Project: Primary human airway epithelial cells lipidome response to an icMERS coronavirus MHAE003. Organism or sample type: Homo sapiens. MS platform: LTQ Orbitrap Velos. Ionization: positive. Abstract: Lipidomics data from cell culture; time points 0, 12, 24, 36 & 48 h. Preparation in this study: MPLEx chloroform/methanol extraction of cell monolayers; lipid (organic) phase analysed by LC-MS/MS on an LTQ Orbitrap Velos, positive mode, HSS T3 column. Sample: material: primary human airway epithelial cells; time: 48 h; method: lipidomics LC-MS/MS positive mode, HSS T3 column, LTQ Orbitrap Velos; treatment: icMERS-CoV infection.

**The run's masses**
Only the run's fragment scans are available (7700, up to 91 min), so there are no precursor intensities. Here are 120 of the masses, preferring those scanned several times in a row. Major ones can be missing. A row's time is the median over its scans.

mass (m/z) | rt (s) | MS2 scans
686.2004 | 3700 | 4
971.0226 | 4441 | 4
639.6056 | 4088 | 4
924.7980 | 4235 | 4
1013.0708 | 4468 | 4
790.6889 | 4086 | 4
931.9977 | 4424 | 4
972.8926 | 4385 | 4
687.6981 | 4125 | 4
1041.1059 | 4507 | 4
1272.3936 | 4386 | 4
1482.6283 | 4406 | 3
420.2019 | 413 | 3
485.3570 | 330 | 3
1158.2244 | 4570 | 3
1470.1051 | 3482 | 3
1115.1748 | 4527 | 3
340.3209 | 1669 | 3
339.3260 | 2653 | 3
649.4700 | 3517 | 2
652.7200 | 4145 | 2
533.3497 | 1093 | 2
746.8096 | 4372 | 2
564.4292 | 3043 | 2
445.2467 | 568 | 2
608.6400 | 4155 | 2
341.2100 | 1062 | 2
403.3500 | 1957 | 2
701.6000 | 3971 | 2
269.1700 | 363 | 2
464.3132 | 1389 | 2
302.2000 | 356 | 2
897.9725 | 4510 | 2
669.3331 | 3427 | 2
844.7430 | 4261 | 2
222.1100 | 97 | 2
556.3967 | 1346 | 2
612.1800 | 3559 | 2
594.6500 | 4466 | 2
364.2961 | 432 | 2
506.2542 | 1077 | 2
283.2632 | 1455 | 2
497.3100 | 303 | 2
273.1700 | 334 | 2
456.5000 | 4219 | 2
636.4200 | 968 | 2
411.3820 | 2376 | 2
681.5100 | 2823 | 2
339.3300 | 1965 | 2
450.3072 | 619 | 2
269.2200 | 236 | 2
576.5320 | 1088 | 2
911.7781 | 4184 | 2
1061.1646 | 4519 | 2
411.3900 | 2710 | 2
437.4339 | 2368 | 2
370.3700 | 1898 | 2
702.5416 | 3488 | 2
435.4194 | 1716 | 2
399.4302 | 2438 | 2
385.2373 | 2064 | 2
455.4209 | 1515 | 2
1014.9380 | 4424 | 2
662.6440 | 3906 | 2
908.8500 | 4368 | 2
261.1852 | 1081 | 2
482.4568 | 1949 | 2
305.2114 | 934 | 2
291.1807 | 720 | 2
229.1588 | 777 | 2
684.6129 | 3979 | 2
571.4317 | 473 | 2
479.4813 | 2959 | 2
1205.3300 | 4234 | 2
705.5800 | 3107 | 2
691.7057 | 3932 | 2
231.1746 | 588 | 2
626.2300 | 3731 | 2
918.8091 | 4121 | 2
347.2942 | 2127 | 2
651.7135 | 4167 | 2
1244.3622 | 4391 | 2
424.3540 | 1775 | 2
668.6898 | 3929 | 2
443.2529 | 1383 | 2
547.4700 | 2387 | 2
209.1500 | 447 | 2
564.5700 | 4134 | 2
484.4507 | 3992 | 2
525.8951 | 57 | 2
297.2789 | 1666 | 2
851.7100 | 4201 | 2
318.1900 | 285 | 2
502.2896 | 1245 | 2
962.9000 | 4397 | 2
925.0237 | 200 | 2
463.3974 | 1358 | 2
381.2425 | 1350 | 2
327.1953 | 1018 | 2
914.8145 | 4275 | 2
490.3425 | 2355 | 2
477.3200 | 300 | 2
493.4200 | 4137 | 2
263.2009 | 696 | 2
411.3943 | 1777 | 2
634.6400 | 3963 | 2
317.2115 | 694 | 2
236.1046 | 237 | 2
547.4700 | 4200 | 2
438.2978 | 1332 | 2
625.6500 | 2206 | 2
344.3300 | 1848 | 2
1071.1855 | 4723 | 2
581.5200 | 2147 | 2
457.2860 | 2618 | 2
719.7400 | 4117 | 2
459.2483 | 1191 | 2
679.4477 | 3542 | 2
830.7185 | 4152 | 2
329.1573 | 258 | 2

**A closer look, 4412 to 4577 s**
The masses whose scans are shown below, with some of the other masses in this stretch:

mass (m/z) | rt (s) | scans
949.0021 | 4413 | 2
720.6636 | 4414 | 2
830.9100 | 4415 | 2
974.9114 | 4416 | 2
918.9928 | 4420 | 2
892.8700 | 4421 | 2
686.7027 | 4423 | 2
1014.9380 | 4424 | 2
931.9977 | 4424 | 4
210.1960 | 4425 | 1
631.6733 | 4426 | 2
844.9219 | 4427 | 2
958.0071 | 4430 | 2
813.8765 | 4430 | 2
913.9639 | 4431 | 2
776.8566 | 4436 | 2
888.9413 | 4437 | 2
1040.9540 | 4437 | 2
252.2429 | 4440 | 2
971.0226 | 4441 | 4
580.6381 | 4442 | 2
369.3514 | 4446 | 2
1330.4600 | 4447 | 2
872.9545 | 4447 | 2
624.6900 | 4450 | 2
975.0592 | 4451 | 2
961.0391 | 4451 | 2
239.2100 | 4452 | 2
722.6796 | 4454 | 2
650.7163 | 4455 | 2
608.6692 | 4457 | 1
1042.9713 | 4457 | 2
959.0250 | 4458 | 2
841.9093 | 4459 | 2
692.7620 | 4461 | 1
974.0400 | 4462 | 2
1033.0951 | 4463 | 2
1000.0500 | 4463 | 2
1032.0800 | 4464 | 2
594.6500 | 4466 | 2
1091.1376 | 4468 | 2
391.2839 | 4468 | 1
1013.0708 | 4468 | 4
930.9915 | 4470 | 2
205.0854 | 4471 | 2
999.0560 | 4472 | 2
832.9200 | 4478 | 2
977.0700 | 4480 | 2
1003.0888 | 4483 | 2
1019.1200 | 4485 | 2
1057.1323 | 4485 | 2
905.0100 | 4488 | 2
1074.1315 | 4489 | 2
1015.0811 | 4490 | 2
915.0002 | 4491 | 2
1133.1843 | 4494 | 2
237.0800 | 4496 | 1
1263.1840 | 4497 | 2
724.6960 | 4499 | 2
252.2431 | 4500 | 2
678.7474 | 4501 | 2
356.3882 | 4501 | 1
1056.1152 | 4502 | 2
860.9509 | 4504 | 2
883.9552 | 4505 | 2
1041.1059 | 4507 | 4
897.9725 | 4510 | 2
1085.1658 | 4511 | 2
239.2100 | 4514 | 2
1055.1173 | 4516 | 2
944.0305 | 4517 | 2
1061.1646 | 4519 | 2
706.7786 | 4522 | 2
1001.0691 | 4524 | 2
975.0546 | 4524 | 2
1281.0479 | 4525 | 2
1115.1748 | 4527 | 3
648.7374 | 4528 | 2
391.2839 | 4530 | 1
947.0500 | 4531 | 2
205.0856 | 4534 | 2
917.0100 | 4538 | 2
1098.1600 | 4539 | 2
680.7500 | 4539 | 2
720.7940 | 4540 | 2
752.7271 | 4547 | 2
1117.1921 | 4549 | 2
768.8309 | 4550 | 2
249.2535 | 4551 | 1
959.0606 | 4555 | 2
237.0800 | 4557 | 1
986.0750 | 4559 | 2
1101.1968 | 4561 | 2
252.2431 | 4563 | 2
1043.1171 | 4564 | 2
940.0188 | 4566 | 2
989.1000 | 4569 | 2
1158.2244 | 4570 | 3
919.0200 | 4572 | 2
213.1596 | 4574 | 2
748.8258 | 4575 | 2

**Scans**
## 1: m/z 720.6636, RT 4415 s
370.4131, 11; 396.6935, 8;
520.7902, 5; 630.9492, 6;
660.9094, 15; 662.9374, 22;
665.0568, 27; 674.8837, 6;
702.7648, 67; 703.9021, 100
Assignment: Best ion formula, uncertain: C49H86NO2+. A better scan would help confirm this.

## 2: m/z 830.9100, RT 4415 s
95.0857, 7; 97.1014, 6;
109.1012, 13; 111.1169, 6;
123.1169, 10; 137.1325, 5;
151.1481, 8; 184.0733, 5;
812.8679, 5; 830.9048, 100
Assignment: By mass alone: 151.1481 C11H19+, 137.1325 C10H17+, 123.1169 C9H15+, 111.1169 C8H15+, 109.1012 C8H13+, 97.1014 C7H13+, 95.0857 C7H11+.

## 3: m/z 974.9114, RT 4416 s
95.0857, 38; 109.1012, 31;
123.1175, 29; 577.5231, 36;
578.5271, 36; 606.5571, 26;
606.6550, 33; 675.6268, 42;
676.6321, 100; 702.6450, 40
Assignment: Ion formula C62H120NO6+; adduct and structure open. Confidence 0.98.
Assigned peaks: 702.6450 C45H84NO4+; 675.6268 C44H83O4+; 606.6550 C41H84NO+; 577.5231 C37H69O4+; 123.1175 C9H15+; 109.1012 C8H13+; 95.0857 C7H11+

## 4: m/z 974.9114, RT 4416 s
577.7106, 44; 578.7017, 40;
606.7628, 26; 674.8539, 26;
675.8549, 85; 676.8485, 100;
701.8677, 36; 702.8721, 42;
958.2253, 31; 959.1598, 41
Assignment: Best ion formula, uncertain: C62H120NO6+.

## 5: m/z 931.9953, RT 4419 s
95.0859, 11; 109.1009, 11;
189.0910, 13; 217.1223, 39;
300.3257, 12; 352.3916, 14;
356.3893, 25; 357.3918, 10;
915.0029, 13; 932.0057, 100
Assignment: By mass alone: 109.1009 C8H13+, 95.0859 C7H11+.

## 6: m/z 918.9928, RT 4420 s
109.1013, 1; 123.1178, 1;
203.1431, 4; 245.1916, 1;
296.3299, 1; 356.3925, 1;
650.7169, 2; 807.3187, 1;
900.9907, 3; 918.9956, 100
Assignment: By mass alone: 123.1178 C9H15+, 109.1013 C8H13+.

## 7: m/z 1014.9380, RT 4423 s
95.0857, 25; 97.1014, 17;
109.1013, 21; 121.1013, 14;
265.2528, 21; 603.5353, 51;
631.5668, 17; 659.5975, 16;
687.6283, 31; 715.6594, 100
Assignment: Lipid: TG 62:3 (C65H120O6, [M+NH4]+).
Assigned peaks: 715.6594 C47H87O4+; 687.6283 C45H83O4+; 659.5975 C43H79O4+; 631.5668 C41H75O4+; 603.5353 C39H71O4+; 265.2528 C18H33O+; 121.1013 C9H13+; 109.1013 C8H13+; 97.1014 C7H13+; 95.0857 C7H11+

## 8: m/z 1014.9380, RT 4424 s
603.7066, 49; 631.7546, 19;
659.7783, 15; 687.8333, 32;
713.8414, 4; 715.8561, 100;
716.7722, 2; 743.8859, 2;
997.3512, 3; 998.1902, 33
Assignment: Best ion formula, uncertain: C65H124NO6+.

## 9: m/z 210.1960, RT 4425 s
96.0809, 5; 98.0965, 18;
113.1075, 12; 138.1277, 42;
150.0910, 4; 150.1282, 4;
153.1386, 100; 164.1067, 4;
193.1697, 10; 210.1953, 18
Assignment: Likely formula C12H23N3 ([M+H]+, ion C12H24N3+). Confidence 0.85.
Assigned peaks: 210.1953 precursor; 193.1697 C12H21N2+; 153.1386 C9H17N2+; 138.1277 C9H16N+; 113.1075 C6H13N2+; 98.0965 C6H12N+; 96.0809 C6H10N+

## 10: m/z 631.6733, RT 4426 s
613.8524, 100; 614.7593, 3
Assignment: Ion formula C44H87O+; adduct and structure open. A better scan would help confirm this. Some main peaks are unassigned, so the spectrum may be mixed.

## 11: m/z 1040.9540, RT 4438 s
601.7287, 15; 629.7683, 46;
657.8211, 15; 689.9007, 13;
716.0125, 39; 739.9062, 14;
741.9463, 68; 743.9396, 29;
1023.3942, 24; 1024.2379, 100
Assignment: Ion formula C67H126NO6+; adduct and structure open. A better scan would help confirm this. Some main peaks are unassigned, so the spectrum may be mixed.

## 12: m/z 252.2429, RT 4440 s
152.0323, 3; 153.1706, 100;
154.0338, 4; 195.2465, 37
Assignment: Ion formula C15H30N3+; adduct and structure open. A better scan would help confirm this. Some main peaks are unassigned, so the spectrum may be mixed.

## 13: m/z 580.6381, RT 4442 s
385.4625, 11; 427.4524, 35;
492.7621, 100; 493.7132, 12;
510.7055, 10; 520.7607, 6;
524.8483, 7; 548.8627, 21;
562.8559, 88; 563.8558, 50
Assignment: Ion formula C39H82NO+; adduct and structure open. A better scan would help confirm this.

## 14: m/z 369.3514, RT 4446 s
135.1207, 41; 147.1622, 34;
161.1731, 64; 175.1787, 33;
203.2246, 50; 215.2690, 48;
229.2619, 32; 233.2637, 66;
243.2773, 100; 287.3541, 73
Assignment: Ion formula C27H45+; adduct and structure open. A better scan would help confirm this. Some main peaks are unassigned, so the spectrum may be mixed.

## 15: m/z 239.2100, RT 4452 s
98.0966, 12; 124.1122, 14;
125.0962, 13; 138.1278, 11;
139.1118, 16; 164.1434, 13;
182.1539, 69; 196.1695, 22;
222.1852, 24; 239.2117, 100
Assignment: Likely formula C14H26N2O ([M+H]+, ion C14H27N2O+). Confidence 0.71.
Assigned peaks: 239.2117 precursor; 222.1852 C14H24NO+; 196.1695 C12H22NO+; 182.1539 C11H20NO+; 164.1434 C11H18N+; 139.1118 C9H15O+; 138.1278 C9H16N+; 125.0962 C8H13O+; 124.1122 C8H14N+; 98.0966 C6H12N+

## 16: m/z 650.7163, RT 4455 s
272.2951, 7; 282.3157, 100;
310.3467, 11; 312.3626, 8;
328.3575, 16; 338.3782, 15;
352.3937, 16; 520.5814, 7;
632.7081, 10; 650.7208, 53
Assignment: Likely formula C44H91NO ([M+H]+, ion C44H92NO+). Confidence 0.83.
Assigned peaks: 650.7208 precursor; 632.7081 C44H90N+; 520.5814 C36H74N+; 352.3937 C24H50N+; 338.3782 C23H48N+; 328.3575 C21H46NO+; 312.3626 C21H46N+; 310.3467 C21H44N+; 282.3157 C19H40N+; 272.2951 C17H38NO+

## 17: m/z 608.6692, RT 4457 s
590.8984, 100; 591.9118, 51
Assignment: Best ion formula, uncertain: C41H86NO+. A better scan would help confirm this.

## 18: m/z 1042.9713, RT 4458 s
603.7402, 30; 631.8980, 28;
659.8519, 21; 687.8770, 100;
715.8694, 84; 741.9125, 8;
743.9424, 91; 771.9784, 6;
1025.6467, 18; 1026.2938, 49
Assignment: Best ion formula, uncertain: C67H128NO6+.

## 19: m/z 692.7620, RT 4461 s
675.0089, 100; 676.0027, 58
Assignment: Likely inorganic or metal-containing ion. A better scan would help confirm this. Confidence 0.78.

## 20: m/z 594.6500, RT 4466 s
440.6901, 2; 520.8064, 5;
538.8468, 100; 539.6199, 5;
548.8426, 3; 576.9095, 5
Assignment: Best ion formula, uncertain: C40H84NO+. A better scan would help confirm this.

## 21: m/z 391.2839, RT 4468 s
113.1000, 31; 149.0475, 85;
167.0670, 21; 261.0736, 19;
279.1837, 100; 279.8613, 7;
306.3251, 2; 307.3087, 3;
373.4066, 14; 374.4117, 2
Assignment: Best ion formula, uncertain: C24H39O4+. A better scan would help confirm this. Some main peaks are unassigned, so the spectrum may be mixed.

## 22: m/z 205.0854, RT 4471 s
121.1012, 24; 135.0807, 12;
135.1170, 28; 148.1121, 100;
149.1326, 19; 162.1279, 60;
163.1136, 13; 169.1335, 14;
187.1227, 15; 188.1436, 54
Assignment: Best ion formula, uncertain: C12H13O3+. A better scan would help confirm this.

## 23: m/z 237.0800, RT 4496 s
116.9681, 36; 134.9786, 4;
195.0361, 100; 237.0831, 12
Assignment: Likely inorganic or metal-containing ion. Confidence 0.93.

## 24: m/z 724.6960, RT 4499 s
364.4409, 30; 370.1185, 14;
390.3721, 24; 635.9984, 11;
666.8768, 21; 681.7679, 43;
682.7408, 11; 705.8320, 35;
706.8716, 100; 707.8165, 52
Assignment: Best ion formula, uncertain: C49H90NO2+.

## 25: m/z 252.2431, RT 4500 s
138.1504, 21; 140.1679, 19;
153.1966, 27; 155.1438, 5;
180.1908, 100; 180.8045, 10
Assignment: Ion formula C15H30N3+; adduct and structure open. A better scan would help confirm this. Some main peaks are unassigned, so the spectrum may be mixed.

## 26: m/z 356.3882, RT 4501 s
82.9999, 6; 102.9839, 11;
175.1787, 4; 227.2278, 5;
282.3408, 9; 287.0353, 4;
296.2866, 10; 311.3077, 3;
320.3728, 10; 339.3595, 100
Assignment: Best ion formula, uncertain: C23H50NO+.

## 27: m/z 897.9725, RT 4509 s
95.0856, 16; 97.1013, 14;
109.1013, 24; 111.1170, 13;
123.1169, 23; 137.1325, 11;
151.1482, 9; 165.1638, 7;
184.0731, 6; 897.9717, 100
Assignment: By mass alone: 165.1638 C12H21+, 151.1482 C11H19+, 137.1325 C10H17+, 123.1169 C9H15+, 111.1170 C8H15+, 109.1013 C8H13+, 97.1013 C7H13+, 95.0856 C7H11+.

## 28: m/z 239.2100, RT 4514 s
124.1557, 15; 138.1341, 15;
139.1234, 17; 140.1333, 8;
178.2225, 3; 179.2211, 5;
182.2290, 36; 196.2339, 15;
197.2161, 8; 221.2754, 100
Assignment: Ion formula C14H27N2O+; adduct and structure open. A better scan would help confirm this. Some main peaks are unassigned, so the spectrum may be mixed.

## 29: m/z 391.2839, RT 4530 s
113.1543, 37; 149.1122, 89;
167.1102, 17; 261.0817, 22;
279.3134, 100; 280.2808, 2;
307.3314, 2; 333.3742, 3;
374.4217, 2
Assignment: Best ion formula, uncertain: C24H39O4+. A better scan would help confirm this. Some main peaks are unassigned, so the spectrum may be mixed.

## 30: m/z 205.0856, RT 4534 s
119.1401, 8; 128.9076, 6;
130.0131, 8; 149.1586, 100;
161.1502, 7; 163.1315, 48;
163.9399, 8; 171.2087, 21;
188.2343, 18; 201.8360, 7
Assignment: Best ion formula, uncertain: C12H13O3+. A better scan would help confirm this. Some main peaks are unassigned, so the spectrum may be mixed.

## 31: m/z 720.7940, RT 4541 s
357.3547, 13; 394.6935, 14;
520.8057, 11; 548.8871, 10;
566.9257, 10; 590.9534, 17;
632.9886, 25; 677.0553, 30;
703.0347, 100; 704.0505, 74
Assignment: Best ion formula, uncertain: C49H102NO+. A better scan would help confirm this.

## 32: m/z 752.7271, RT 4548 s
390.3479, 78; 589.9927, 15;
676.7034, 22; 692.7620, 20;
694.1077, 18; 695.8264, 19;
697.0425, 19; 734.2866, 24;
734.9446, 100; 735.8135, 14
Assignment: Best ion formula, uncertain: C51H94NO2+.

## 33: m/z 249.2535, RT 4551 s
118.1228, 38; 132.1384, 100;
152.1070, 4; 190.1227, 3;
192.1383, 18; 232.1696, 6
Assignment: By mass alone: 132.1384 C7H18NO+, 118.1228 C6H16NO+.

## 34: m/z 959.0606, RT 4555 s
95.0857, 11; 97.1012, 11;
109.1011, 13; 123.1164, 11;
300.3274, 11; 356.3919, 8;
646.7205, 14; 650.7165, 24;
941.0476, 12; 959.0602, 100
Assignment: Losses from the precursor: H2O to 941.0476. By mass alone: 123.1164 C9H15+, 109.1011 C8H13+, 97.1012 C7H13+, 95.0857 C7H11+.

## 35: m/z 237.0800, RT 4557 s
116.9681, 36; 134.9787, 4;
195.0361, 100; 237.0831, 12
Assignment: Likely inorganic or metal-containing ion. Confidence 0.93.

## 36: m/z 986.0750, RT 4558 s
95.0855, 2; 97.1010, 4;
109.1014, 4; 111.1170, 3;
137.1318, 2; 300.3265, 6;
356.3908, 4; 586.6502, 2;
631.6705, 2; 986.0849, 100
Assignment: By mass alone: 111.1170 C8H15+, 109.1014 C8H13+, 97.1010 C7H13+, 95.0855 C7H11+.

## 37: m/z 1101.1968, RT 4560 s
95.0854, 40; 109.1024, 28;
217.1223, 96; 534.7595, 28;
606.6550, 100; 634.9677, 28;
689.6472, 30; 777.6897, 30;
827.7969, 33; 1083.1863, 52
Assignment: Losses from the precursor: H2O to 1083.1863. By mass alone: 109.1024 C8H13+, 95.0854 C7H11+.

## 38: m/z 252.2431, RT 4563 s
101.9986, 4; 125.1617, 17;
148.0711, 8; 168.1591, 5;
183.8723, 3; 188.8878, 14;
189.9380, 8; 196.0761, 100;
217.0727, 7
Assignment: Ion formula C15H30N3+; adduct and structure open. A better scan would help confirm this. Some main peaks are unassigned, so the spectrum may be mixed.

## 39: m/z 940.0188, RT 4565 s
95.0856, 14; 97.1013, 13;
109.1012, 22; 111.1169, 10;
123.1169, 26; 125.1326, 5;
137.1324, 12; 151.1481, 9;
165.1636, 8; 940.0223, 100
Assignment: By mass alone: 165.1636 C12H21+, 151.1481 C11H19+, 137.1324 C10H17+, 125.1326 C9H17+, 123.1169 C9H15+, 111.1169 C8H15+, 109.1012 C8H13+, 97.1013 C7H13+, 95.0856 C7H11+.

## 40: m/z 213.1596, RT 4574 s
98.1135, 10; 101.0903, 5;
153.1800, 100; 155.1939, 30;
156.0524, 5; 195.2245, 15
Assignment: Best ion formula, uncertain: C11H21N2O2+. Some main peaks are unassigned, so the spectrum may be mixed.

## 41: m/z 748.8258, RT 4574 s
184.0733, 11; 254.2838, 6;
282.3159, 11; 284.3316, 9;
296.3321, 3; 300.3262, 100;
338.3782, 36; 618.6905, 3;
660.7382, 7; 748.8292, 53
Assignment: Candidate ion formulas, none certain: C51H106NO+, score 0.77. Under C51H106NO+: fragments: 660.7382 C46H94N+, 338.3782 C23H48N+, 300.3262 C19H42NO+, 284.3316 C19H42N+, 282.3159 C19H40N+, 254.2838 C17H36N+.

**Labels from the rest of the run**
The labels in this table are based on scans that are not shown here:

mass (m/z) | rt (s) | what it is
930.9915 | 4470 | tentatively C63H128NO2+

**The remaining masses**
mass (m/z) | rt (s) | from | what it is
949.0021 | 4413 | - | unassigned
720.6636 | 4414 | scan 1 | tentatively C49H86NO2+
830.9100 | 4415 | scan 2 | unassigned
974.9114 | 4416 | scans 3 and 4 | C62H120NO6+
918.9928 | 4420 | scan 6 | unassigned
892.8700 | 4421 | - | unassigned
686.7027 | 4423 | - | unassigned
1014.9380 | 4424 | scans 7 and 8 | TG 62:3, C65H120O6 [M+NH4]+
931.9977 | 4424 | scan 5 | unassigned
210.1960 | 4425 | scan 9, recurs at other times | probably C12H23N3 [M+H]+ (perhaps background, or a peak's tail)
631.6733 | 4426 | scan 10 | probably C44H87O+ (the spectrum may be mixed)
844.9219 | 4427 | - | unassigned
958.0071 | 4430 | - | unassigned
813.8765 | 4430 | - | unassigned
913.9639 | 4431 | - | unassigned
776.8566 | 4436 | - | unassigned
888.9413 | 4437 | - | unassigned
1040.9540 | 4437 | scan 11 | probably C67H126NO6+ (the spectrum may be mixed)
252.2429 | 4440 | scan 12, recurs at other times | probably C15H30N3+ (the spectrum may be mixed) (perhaps background, or a peak's tail)
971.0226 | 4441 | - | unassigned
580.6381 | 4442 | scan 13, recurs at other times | probably C39H82NO+ (perhaps background, or a peak's tail)
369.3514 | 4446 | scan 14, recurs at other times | probably C27H45+ (the spectrum may be mixed) (perhaps background, or a peak's tail)
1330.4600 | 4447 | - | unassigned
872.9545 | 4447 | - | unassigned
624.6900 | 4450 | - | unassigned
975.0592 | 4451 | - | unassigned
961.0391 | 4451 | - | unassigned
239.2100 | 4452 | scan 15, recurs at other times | probably C14H26N2O [M+H]+ (perhaps background, or a peak's tail)
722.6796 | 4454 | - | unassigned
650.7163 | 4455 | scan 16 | probably C44H91NO [M+H]+
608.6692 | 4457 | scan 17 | tentatively C41H86NO+
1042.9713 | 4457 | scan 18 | tentatively C67H128NO6+
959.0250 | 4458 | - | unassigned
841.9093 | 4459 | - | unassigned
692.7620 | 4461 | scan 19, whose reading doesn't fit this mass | unassigned
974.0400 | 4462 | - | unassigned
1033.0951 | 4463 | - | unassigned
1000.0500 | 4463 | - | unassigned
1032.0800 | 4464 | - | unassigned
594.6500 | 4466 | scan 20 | tentatively C40H84NO+
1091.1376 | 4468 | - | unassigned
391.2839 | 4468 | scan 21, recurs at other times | tentatively C24H39O4+ (the spectrum may be mixed) (perhaps background, or a peak's tail)
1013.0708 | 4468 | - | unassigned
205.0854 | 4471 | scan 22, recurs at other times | tentatively C12H13O3+ (perhaps background, or a peak's tail)
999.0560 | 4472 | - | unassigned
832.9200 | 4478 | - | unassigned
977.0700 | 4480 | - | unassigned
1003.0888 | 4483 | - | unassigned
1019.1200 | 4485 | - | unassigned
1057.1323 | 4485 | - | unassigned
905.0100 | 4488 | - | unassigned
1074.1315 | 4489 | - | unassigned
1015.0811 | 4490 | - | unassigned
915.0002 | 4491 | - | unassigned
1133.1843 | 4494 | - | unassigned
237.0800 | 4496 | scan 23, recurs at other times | probably an inorganic or metal-containing ion (perhaps background, or a peak's tail)
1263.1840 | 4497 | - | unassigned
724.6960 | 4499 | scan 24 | tentatively C49H90NO2+
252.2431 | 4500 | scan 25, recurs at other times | probably C15H30N3+ (the spectrum may be mixed) (perhaps background, or a peak's tail)
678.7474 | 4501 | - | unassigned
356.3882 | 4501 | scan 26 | tentatively C23H50NO+
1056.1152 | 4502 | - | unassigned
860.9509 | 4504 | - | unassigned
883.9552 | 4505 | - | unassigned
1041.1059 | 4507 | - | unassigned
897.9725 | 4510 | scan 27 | unassigned
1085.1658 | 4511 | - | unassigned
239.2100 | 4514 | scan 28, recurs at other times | probably C14H27N2O+ (the spectrum may be mixed) (perhaps background, or a peak's tail)
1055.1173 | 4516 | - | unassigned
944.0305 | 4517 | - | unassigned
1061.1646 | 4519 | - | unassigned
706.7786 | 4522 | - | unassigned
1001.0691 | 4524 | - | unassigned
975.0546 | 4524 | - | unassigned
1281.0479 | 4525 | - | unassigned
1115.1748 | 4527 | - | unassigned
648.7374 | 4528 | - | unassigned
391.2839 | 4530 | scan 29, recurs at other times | tentatively C24H39O4+ (the spectrum may be mixed) (perhaps background, or a peak's tail)
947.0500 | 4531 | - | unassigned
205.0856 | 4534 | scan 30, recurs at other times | tentatively C12H13O3+ (the spectrum may be mixed) (perhaps background, or a peak's tail)
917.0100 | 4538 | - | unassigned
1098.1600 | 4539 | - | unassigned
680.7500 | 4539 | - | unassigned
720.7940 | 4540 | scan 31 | tentatively C49H102NO+
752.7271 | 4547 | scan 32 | tentatively C51H94NO2+
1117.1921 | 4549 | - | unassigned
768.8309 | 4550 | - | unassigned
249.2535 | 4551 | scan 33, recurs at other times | unassigned (perhaps background, or a peak's tail)
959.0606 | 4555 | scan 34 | unassigned
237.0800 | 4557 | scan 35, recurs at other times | probably an inorganic or metal-containing ion (perhaps background, or a peak's tail)
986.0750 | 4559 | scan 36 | unassigned
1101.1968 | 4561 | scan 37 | unassigned
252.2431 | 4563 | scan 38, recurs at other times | probably C15H30N3+ (the spectrum may be mixed) (perhaps background, or a peak's tail)
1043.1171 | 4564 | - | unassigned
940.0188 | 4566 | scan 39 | unassigned
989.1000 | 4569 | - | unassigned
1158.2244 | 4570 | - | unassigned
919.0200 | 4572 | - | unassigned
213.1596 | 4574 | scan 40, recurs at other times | tentatively C11H21N2O2+ (the spectrum may be mixed) (perhaps background, or a peak's tail)
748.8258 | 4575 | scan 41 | unassigned